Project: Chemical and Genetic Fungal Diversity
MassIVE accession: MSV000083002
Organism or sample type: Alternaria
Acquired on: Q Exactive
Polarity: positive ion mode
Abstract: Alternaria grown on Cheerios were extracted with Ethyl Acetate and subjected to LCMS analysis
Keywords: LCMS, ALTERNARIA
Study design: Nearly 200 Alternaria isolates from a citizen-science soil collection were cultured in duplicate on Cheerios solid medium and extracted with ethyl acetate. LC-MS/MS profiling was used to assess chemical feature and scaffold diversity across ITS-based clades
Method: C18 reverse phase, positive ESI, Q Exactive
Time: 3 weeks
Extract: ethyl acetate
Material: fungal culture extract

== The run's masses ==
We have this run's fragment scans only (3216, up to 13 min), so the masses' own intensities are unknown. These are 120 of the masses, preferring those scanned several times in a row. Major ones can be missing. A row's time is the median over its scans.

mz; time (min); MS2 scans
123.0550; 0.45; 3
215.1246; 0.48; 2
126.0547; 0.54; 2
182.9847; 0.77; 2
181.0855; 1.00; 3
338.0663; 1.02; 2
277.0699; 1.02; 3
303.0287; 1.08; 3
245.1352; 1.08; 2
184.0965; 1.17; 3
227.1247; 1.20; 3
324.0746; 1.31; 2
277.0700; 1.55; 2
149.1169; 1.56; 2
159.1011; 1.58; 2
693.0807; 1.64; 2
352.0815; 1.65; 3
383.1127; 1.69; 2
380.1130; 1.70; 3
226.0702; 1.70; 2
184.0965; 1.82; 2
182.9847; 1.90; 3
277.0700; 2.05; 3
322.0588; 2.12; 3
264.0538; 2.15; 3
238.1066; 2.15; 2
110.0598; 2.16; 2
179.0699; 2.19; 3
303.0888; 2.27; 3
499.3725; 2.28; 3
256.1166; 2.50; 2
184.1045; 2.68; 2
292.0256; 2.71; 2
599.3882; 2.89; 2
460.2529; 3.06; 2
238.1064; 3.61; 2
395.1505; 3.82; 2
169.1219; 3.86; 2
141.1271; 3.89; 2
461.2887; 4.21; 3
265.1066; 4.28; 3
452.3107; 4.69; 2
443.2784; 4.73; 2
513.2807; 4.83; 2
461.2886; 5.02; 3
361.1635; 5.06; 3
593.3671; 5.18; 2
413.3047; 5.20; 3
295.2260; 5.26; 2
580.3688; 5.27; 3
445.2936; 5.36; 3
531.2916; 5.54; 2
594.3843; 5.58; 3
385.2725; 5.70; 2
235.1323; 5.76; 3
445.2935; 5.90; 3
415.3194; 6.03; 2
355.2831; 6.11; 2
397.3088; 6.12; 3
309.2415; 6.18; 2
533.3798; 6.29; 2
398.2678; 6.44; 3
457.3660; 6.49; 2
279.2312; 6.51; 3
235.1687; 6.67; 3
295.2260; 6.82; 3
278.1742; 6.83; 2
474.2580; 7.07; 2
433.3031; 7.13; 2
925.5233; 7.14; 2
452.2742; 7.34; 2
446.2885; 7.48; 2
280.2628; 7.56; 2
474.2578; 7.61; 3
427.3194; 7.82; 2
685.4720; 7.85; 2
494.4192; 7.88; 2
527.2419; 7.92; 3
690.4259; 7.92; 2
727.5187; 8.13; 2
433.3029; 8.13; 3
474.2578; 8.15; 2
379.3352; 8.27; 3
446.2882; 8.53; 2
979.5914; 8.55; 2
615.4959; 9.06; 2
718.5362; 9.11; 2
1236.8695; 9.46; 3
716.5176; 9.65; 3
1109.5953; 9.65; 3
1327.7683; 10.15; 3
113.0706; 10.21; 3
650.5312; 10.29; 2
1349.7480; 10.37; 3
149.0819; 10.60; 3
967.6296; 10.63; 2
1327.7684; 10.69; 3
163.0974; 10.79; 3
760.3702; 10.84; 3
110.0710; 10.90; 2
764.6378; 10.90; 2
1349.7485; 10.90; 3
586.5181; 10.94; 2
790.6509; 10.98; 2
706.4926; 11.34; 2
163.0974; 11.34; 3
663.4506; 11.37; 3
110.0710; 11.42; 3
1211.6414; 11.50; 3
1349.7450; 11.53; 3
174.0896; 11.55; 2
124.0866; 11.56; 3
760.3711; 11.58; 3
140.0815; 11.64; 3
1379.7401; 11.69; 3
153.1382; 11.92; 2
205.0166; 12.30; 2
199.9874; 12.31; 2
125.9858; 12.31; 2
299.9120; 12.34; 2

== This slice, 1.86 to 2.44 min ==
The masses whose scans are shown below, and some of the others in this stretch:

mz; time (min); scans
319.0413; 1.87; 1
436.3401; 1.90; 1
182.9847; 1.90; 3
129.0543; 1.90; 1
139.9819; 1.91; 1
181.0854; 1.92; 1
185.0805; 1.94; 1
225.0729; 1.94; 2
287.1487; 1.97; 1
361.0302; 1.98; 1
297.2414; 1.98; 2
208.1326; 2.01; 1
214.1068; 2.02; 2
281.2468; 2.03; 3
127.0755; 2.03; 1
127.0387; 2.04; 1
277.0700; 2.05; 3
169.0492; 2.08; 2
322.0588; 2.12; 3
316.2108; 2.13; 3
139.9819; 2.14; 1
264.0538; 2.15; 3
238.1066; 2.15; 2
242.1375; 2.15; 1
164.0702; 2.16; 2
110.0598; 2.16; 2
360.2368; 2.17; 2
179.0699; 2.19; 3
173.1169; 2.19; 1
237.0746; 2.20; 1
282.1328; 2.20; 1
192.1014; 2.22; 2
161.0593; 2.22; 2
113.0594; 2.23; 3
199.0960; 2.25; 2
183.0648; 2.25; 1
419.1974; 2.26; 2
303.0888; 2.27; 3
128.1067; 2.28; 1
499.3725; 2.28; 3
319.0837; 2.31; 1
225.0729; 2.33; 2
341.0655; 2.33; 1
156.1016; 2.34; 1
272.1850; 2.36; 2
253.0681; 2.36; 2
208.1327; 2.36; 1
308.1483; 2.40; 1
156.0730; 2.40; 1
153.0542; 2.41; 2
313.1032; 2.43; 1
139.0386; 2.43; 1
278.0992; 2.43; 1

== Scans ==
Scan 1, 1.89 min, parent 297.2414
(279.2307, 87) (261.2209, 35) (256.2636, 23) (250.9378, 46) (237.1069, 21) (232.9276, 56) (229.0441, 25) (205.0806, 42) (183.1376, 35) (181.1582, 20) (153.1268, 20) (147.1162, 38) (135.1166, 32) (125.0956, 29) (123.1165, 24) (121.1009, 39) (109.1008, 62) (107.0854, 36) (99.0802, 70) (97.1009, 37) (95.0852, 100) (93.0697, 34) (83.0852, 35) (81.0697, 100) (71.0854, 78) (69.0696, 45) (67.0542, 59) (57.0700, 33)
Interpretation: Composition C18H33O3+; not identified further. Estimated probability 1.00.

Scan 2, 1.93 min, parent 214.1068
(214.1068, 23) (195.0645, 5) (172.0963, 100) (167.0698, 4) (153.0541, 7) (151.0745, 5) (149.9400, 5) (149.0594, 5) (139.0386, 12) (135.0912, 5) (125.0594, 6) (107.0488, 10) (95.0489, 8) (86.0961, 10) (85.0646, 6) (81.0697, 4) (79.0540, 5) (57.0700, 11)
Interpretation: Fragments: 172.0963 C8H14NO3+, 139.0386 C7H7O3+, 57.0700 C4H9+. Composition C10H16NO4+; not identified further. Estimated probability 1.00.

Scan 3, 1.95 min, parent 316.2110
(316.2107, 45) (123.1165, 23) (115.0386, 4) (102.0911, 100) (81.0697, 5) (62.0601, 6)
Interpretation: Fragment formulas: 123.1165 C9H15+, 115.0386 C5H7O3+, 102.0911 C5H12NO+, 81.0697 C6H9+, 62.0601 C2H8NO+. C16H30NO5+; most likely C16H29NO5 as [M+H]+. No structure assigned. Estimated probability 0.91. Class: Fatty Acyls.
Ranked candidates for C16H29NO5 [M+H]+:
0.11 COC(=O)CCC(=O)OCCN1C(C)(C)CC(O)CC1(C)C
0.03 CC1(C)CC(OC(=O)CCCC(=O)O)CC(C)(C)N1CCO (in silico)
0.03 COC(=O)CCC(=O)OC1CC(C)(C)N(CCO)C(C)(C)C1 (in silico)
0.83 not listed

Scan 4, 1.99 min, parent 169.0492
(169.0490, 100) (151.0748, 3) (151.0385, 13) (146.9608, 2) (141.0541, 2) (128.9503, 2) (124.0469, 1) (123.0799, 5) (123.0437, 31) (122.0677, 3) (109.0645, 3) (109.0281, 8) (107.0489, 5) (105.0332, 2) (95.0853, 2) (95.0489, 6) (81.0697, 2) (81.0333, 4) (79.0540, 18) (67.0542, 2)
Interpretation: Fragments: 123.0437 C7H7O2+, 79.0540 C6H7+. Composition C8H9O4+; not identified further. Estimated probability 1.00.

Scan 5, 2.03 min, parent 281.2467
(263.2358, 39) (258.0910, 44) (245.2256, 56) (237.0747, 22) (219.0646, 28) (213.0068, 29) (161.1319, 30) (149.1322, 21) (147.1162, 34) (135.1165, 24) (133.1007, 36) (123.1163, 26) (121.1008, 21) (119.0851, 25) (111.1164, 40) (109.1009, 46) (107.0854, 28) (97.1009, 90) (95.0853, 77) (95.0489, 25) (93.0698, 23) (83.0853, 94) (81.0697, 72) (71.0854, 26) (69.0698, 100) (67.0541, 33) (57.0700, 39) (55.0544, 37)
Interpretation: Composition C18H33O2+; not identified further. Estimated probability 1.00. Class: Fatty Acyls.

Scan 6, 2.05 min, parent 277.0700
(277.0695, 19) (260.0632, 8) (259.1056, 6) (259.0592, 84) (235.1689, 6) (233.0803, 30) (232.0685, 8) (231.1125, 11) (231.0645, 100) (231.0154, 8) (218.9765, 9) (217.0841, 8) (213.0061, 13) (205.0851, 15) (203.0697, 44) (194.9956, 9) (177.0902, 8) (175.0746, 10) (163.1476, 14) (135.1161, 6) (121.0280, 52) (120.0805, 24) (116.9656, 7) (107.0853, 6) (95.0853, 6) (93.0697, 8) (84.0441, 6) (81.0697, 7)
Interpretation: Peaks explained: 259.0592 C14H11O5+, 233.0803 C13H13O4+, 231.0645 C13H11O4+, 205.0851 C12H13O3+, 203.0697 C12H11O3+, 121.0280 C7H5O2+. Level 4: C14H12O6 | [M+H]+.

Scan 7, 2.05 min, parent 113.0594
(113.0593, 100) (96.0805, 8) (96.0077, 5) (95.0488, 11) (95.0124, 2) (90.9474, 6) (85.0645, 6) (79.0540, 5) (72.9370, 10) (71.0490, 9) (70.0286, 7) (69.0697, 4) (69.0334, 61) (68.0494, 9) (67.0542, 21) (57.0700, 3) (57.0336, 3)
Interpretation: Fragments: 69.0334 C4H5O+, 67.0542 C5H7+. Composition C6H9O2+; not identified further. Estimated probability 1.00.
Ranked candidates for C6H10O3 [M+H-H2O]+:
0.14 (Hydroxyethyl)methacrylate, C=C(C)C(=O)OCCO
0.86 not listed

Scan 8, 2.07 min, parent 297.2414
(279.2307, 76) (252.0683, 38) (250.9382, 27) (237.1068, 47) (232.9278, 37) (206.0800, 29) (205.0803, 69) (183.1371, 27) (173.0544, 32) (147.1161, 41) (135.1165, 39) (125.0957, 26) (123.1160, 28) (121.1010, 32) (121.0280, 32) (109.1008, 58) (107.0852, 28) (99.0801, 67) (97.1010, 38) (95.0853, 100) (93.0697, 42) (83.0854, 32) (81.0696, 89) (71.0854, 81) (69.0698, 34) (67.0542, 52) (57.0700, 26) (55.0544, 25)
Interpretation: Fragment formulas: 95.0853 C7H11+, 81.0696 C6H9+. Composition C18H33O3+; not identified further. Estimated probability 1.00.

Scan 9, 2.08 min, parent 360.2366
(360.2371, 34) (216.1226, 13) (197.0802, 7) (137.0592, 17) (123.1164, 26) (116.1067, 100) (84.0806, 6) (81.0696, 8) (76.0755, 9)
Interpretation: Fragments: 137.0592 C8H9O2+, 123.1164 C9H15+, 116.1067 C6H14NO+. C18H34NO6+; most likely C18H33NO6 as [M+H]+. No structure assigned. Estimated probability 0.93.

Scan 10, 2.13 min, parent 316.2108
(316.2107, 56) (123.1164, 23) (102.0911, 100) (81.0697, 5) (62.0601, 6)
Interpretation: Fragments: 123.1164 C9H15+, 102.0911 C5H12NO+, 81.0697 C6H9+, 62.0601 C2H8NO+. C16H30NO5+; most likely C16H29NO5 as [M+H]+. No structure assigned. Estimated probability 0.92. Class: Fatty Acyls.
Ranked candidates for C16H29NO5 [M+H]+:
0.11 COC(=O)CCC(=O)OCCN1C(C)(C)CC(O)CC1(C)C
0.03 CC1(C)CC(OC(=O)CCCC(=O)O)CC(C)(C)N1CCO (in silico)
0.03 COC(=O)CCC(=O)OC1CC(C)(C)N(CCO)C(C)(C)C1 (in silico)
0.83 not listed

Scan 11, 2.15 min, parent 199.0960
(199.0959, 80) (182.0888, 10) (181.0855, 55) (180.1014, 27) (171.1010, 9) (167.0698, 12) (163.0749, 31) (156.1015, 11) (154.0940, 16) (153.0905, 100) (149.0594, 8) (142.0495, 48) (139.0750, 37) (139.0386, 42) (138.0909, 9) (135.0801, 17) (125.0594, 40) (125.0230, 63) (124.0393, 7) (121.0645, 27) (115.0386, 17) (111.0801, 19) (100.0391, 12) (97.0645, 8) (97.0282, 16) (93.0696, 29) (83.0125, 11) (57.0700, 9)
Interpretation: Assigned product ions: 181.0855 C10H13O3+, 153.0905 C9H13O2+, 125.0230 C6H5O3+. C10H15O4+; most likely C10H14O4 as [M+H]+. No structure assigned. Estimated probability 0.96.

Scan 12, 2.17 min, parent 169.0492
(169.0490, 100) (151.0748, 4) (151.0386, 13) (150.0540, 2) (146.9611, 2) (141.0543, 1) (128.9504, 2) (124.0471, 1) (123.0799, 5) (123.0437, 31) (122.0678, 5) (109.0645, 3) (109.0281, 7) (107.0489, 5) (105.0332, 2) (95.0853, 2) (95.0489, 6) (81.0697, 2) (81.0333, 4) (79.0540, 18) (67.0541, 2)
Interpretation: Peaks explained: 151.0386 C8H7O3+, 123.0437 C7H7O2+, 79.0540 C6H7+. Composition C8H9O4+; not identified further. Estimated probability 1.00.

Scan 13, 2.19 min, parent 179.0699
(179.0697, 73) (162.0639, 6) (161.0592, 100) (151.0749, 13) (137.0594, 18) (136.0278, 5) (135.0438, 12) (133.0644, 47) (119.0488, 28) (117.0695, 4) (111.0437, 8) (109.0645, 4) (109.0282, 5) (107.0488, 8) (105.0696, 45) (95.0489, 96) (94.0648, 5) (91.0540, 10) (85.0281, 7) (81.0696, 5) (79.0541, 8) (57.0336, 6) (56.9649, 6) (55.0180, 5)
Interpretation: Assigned ions: 161.0592 C10H9O2+, 137.0594 C8H9O2+, 133.0644 C9H9O+, 119.0488 C8H7O+, 105.0696 C8H9+, 95.0489 C6H7O+. Composition C10H11O3+; not identified further. Estimated probability 1.00.

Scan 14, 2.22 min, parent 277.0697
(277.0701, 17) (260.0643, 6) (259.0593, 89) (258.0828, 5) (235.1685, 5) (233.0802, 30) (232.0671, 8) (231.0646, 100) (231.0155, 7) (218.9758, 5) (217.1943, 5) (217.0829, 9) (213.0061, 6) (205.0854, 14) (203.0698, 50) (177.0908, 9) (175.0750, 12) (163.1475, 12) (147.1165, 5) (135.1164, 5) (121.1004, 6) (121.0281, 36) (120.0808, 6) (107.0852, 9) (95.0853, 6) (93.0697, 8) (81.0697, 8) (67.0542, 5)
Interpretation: Assigned product ions: 259.0593 C14H11O5+, 231.0646 C13H11O4+. Composition C14H13O6+; not identified further. Estimated probability 1.00.

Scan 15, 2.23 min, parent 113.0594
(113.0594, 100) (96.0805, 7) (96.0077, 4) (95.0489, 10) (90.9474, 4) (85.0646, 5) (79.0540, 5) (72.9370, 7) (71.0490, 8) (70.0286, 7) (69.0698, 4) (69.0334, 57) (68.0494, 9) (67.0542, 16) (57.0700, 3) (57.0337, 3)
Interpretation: Peaks explained: 95.0489 C6H7O+, 85.0646 C5H9O+, 71.0490 C4H7O+, 69.0698 C5H9+, 69.0334 C4H5O+, 67.0542 C5H7+. Composition C6H9O2+; not identified further. Estimated probability 1.00.
Ranked candidates for C6H10O3 [M+H-H2O]+:
0.14 (Hydroxyethyl)methacrylate, C=C(C)C(=O)OCCO
0.86 not listed

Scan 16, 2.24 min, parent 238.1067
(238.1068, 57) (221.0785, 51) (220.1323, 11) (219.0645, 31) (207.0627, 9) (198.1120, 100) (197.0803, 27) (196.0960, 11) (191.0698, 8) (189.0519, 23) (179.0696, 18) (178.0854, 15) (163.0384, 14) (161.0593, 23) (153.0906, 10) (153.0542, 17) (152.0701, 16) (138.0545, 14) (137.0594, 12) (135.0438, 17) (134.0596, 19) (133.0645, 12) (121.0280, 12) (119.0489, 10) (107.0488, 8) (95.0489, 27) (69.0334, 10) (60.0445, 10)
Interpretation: Peaks explained: 197.0803 C10H13O4+, 161.0593 C10H9O2+, 134.0596 C8H8NO+, 95.0489 C6H7O+. Composition C12H16NO4+; not identified further. Estimated probability 0.99.

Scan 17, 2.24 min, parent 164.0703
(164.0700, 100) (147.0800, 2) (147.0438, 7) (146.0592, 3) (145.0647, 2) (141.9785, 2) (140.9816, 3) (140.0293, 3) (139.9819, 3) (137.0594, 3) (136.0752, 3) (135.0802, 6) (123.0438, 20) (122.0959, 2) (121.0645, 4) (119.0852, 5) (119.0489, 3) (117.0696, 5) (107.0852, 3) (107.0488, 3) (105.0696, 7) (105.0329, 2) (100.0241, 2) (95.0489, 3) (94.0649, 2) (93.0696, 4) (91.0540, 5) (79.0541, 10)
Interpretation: Assigned ions: 147.0438 C9H7O2+, 123.0438 C7H7O2+, 79.0541 C6H7+. Ion formula probably C9H10NO2+. Estimated probability 0.78.

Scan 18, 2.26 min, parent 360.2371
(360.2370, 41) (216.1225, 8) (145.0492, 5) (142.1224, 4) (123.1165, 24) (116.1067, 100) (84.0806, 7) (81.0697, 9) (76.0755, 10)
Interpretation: Peaks explained: 123.1165 C9H15+, 116.1067 C6H14NO+, 76.0755 C3H10NO+. Composition C18H34NO6+; not identified further. Estimated probability 0.97.

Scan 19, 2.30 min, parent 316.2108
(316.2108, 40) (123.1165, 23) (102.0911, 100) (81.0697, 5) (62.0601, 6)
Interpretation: Assigned product ions: 123.1165 C9H15+, 102.0911 C5H12NO+, 81.0697 C6H9+, 62.0601 C2H8NO+. C16H30NO5+; most likely C16H29NO5 as [M+H]+. No structure assigned. Estimated probability 0.91. Class: Fatty Acyls.
Ranked candidates for C16H29NO5 [M+H]+:
0.11 COC(=O)CCC(=O)OCCN1C(C)(C)CC(O)CC1(C)C
0.03 CC1(C)CC(OC(=O)CCCC(=O)O)CC(C)(C)N1CCO (in silico)
0.03 COC(=O)CCC(=O)OC1CC(C)(C)N(CCO)C(C)(C)C1 (in silico)
0.83 not listed

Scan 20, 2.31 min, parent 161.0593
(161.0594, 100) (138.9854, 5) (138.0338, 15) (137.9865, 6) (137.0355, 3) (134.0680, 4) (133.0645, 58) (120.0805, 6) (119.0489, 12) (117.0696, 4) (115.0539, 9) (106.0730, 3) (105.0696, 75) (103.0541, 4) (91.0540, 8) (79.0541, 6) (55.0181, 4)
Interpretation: Composition C10H9O2+; not identified further. Estimated probability 1.00.

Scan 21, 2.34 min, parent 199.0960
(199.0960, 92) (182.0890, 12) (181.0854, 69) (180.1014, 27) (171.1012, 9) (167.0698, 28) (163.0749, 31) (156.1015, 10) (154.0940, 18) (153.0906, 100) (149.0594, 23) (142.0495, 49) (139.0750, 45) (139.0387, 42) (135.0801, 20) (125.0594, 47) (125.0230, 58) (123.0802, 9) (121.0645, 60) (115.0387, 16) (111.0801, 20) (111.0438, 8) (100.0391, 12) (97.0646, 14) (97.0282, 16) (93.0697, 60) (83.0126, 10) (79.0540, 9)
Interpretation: Fragments: 181.0854 C10H13O3+, 153.0906 C9H13O2+, 125.0594 C7H9O2+, 125.0230 C6H5O3+, 121.0645 C8H9O+, 93.0697 C7H9+. C10H15O4+; most likely C10H14O4 as [M+H]+. No structure assigned. Estimated probability 0.95.

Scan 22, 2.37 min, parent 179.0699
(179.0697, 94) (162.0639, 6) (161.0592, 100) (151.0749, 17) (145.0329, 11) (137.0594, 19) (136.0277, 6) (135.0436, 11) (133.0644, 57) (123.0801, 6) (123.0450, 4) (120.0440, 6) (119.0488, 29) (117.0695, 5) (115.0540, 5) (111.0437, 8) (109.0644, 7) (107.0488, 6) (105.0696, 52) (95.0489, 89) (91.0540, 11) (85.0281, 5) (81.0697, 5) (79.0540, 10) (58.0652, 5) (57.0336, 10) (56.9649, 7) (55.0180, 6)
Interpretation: Peaks explained: 161.0592 C10H9O2+, 133.0644 C9H9O+, 95.0489 C6H7O+. Composition C10H11O3+; not identified further. Estimated probability 1.00.

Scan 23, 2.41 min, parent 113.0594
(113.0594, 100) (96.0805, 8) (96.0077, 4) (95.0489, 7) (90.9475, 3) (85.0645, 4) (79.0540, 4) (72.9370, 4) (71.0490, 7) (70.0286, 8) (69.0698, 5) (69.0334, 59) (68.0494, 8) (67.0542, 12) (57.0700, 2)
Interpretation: Fragments: 95.0489 C6H7O+, 69.0334 C4H5O+, 67.0542 C5H7+. Composition C6H9O2+; not identified further. Estimated probability 1.00.
Ranked candidates for C6H10O3 [M+H-H2O]+:
0.14 (Hydroxyethyl)methacrylate, C=C(C)C(=O)OCCO
0.86 not listed

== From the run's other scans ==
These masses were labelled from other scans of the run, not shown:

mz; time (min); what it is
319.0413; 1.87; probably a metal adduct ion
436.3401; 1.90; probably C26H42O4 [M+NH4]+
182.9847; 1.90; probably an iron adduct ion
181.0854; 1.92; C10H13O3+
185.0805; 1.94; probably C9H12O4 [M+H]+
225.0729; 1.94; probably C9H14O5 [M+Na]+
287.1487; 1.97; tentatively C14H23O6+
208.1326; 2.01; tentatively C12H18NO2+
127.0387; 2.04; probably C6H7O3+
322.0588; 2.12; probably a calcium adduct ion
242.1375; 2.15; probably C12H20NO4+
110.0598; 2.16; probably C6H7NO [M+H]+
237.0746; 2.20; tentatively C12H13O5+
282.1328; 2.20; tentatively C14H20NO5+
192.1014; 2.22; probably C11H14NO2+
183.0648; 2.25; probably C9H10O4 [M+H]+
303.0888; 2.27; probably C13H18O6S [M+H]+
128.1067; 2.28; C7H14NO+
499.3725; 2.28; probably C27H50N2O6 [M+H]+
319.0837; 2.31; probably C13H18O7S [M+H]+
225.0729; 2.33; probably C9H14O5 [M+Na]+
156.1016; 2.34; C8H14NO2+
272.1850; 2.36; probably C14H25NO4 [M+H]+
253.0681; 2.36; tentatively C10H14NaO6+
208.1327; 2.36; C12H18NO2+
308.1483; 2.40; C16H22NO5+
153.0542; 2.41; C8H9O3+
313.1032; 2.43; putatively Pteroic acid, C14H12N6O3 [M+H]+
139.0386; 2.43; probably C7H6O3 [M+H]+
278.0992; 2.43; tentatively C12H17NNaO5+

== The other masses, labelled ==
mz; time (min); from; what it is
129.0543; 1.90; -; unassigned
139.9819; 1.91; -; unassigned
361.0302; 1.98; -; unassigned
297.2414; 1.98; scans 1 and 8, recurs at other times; C18H33O3+ (perhaps background, or a peak's tail)
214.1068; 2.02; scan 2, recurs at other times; C10H16NO4+ (perhaps background, or a peak's tail)
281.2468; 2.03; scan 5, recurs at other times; C18H33O2+ (perhaps background, or a peak's tail)
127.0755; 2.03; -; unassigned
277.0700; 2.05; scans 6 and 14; probably C14H12O6 [M+H]+
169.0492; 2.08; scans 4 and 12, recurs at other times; C8H9O4+ (perhaps background, or a peak's tail)
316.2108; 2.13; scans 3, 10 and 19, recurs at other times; probably C16H29NO5 [M+H]+ (perhaps background, or a peak's tail)
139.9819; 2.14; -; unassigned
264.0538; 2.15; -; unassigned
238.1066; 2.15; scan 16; C12H16NO4+
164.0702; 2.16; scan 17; tentatively C9H10NO2+
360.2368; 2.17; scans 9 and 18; probably C18H33NO6 [M+H]+
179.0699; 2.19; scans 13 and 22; C10H11O3+
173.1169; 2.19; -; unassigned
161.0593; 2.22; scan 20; C10H9O2+
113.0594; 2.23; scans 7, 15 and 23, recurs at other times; C6H9O2+ (perhaps background, or a peak's tail)
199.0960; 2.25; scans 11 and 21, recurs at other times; probably C10H14O4 [M+H]+ (perhaps background, or a peak's tail)
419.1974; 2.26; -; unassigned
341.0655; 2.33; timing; probably [M+Na]+ of the molecule that gives 319.0837 (C13H18O7S)
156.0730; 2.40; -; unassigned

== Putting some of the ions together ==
- At 2.31 min, 2 masses probably come from one molecule, C13H18O7S: 319.0837 [M+H]+ and 341.0655 [M+Na]+.